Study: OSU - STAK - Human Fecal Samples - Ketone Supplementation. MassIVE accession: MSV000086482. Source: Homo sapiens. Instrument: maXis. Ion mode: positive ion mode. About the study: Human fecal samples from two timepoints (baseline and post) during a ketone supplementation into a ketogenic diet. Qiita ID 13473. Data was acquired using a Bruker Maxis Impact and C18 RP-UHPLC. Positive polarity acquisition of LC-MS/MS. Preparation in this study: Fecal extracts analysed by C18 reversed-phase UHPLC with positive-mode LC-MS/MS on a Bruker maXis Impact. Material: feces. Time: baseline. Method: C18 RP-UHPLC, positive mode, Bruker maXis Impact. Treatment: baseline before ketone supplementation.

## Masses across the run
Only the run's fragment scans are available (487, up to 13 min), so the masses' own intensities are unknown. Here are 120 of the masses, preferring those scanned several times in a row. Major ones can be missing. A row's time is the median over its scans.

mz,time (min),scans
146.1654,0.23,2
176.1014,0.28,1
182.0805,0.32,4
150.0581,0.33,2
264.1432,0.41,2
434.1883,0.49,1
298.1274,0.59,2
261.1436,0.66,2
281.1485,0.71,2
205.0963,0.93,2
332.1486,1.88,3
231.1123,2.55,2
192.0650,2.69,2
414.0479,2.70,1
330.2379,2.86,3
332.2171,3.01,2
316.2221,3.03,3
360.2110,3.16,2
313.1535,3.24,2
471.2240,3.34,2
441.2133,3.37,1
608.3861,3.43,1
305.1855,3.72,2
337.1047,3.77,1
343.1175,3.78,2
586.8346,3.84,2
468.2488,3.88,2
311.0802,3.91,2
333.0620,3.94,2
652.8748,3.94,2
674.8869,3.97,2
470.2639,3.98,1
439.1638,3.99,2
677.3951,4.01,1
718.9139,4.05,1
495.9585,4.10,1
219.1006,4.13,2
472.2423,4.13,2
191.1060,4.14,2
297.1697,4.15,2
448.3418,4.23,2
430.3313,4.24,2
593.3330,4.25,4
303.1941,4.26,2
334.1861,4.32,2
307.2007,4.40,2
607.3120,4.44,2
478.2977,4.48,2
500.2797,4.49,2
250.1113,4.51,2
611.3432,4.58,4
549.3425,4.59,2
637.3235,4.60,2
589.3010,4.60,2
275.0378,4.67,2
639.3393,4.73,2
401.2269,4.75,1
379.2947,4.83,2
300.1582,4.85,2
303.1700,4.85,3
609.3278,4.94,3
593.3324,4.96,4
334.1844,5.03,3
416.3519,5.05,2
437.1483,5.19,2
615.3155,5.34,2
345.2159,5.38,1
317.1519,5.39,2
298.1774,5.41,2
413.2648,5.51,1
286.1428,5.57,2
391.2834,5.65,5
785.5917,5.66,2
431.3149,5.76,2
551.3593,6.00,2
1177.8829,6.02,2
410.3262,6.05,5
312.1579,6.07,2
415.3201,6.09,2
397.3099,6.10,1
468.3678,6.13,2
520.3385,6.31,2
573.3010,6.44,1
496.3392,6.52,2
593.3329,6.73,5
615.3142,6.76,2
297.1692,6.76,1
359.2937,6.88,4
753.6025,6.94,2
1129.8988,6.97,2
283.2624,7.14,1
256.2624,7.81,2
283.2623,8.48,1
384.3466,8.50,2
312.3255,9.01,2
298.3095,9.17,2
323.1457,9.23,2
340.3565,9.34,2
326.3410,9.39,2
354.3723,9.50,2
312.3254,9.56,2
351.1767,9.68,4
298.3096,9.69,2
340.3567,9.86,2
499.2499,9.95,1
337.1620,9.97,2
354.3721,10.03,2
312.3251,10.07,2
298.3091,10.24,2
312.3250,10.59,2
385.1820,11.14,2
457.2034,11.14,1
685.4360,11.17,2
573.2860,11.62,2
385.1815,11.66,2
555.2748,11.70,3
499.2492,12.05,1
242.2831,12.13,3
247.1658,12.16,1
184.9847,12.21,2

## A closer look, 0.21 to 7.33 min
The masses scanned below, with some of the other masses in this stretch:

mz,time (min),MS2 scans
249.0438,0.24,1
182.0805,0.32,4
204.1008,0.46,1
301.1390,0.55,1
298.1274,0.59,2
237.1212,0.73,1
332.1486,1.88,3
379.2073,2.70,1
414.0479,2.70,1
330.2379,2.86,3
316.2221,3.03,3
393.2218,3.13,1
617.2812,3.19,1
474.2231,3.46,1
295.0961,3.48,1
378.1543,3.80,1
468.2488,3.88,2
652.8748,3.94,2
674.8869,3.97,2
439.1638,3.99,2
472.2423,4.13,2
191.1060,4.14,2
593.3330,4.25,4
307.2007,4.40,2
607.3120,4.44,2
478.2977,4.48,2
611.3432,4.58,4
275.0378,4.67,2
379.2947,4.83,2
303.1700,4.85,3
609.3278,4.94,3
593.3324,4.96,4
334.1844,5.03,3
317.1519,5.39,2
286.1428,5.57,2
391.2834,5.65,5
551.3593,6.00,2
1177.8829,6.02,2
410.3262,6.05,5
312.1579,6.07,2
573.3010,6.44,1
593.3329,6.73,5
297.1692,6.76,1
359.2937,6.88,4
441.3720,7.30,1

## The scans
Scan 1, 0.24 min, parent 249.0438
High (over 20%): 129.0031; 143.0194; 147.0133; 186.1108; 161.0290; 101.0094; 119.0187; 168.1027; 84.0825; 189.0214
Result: No confident formula. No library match.

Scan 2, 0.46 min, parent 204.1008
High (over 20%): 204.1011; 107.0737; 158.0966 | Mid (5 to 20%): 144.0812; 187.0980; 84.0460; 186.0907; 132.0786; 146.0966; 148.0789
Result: Ion formula C12H14NO2+; adduct and structure open.
Possible structures for C12H13NO2 [M+H]+ (probability):
- Cc1ccc(Cc2ccc(CO)o2)cn1 (in silico): 0.11
- not listed: 0.89

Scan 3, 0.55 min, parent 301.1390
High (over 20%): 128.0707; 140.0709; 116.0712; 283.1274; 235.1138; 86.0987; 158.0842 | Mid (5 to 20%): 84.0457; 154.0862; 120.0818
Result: C13H21N2O6+; most likely C13H20N2O6 as [M+H]+. No structure assigned.

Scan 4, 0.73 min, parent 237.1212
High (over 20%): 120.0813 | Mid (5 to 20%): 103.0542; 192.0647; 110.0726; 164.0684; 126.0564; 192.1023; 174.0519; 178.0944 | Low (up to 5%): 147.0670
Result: C12H17N2O3+; most likely C12H16N2O3 as [M+H]+. No structure assigned. Class: Carboxylic acids and derivatives.

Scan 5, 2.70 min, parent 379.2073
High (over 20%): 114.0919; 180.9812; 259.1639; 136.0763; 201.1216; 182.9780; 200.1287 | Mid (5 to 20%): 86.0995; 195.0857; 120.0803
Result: By mass alone: 136.0763 C8H10NO+, 120.0803 C8H10N+, 114.0919 C6H12NO+. Possible markers: 136.0763 (tyrosine immonium). No confident formula. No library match.

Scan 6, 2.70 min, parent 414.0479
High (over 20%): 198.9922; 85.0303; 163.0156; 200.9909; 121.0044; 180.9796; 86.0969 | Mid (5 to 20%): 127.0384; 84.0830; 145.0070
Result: Ion formula C12H23Cl3NO8+; adduct and structure open. Class: Organooxygen compounds.

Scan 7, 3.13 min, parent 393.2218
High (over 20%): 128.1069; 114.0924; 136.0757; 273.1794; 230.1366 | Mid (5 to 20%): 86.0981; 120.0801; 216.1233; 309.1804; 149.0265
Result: Tentative composition C17H33N2O8+.

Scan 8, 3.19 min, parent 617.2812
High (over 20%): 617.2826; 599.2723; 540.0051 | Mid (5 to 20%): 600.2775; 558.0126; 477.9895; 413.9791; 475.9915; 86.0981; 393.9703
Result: Neutral losses: H2O to 599.2723. No confident formula. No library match.

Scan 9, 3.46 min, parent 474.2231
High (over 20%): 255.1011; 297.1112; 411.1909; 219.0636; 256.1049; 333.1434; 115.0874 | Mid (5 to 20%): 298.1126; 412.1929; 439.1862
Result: Neutral losses: H2O + NH3 to 439.1862. No confident formula. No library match.

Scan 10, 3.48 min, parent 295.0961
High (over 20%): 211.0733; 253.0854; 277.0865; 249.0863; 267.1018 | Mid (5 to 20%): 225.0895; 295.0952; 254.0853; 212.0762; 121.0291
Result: Neutral losses: H2O to 277.0865, CO to 267.1018, C2H2O to 253.0854. Ion formula C18H15O4+; adduct and structure open. This ion alone may not settle the call.

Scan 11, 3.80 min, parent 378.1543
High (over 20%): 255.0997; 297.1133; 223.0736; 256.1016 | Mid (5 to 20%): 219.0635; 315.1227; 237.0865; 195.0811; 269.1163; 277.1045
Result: C19H24NO7+; most likely C19H20O7 as [M+NH4]+. No structure assigned.

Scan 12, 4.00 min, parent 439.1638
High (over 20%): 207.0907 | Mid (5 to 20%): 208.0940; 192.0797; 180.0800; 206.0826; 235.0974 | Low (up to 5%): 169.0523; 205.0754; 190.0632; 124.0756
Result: Tentatively CC(O)CCc1nc(Cl)c(CO)n1Cc1ccc(-c2ccccc2-c2nn[nH]n2)cc1 or a related isomer (C22H23ClN6O2, [M+H]+).
Possible structures for C22H23ClN6O2 [M+H]+ (probability):
- CC(O)CCc1nc(Cl)c(CO)n1Cc1ccc(-c2ccccc2-c2nn[nH]n2)cc1: 0.41
- CCCC(O)c1nc(Cl)c(CO)n1Cc1ccc(-c2ccccc2-c2nn[nH]n2)cc1: 0.06
- not listed: 0.53

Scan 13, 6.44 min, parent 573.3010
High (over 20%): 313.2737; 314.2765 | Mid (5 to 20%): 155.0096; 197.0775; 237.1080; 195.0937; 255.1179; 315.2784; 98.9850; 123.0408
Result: Candidate ion formulas, none certain: C31H40F3N4O3+ 0.10. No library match.

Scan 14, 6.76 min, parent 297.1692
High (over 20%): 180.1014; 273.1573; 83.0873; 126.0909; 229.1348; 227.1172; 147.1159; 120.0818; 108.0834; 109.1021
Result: By mass alone: 147.1159 C11H15+. No confident formula. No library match.

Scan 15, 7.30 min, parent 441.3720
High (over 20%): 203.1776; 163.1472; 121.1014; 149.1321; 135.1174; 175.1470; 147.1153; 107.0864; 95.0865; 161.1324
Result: Ion formula C30H49O2+; adduct and structure open.

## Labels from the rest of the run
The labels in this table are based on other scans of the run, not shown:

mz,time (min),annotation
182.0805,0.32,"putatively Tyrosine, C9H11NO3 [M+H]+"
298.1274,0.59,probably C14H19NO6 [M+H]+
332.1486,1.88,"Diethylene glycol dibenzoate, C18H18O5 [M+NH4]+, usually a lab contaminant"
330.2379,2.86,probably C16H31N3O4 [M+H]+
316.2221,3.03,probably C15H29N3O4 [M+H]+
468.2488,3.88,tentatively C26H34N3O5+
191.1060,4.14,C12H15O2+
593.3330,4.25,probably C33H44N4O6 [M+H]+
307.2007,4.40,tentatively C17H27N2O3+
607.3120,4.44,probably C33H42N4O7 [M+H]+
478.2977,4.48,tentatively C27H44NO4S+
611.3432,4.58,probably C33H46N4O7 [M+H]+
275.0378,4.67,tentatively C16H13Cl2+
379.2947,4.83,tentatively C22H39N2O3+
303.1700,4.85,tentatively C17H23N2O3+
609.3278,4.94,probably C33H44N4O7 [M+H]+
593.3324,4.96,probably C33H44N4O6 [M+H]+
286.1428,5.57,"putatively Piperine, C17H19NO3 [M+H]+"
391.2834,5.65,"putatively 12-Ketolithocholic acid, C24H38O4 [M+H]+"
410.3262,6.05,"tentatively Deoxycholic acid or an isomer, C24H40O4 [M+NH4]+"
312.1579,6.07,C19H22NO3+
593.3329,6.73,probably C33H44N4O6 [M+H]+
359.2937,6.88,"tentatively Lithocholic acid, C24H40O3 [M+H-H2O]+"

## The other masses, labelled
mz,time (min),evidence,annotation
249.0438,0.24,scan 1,unassigned
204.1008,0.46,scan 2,C12H14NO2+
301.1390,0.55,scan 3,probably C13H20N2O6 [M+H]+
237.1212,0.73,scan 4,probably C12H16N2O3 [M+H]+
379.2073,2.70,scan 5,unassigned
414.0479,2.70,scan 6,C12H23Cl3NO8+
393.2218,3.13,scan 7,tentatively C17H33N2O8+
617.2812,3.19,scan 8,unassigned
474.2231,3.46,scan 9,unassigned
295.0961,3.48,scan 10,probably C18H15O4+
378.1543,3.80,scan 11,probably C19H20O7 [M+NH4]+
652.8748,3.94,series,"probably a PEG-type polymer or detergent, one of a series 44.026 Da apart in neutral mass"
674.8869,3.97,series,"probably a PEG-type polymer or detergent, one of a series 44.026 Da apart in neutral mass"
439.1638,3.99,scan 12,"tentatively CC(O)CCc1nc(Cl)c(CO)n1Cc1ccc(-c2ccccc2-c2nn[nH]n2)cc1 or an isomer, C22H23ClN6O2 [M+H]+"
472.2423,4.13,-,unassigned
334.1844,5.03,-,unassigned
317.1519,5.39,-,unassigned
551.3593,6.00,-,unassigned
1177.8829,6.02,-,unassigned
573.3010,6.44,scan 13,unassigned
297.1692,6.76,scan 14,unassigned
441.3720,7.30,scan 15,C30H49O2+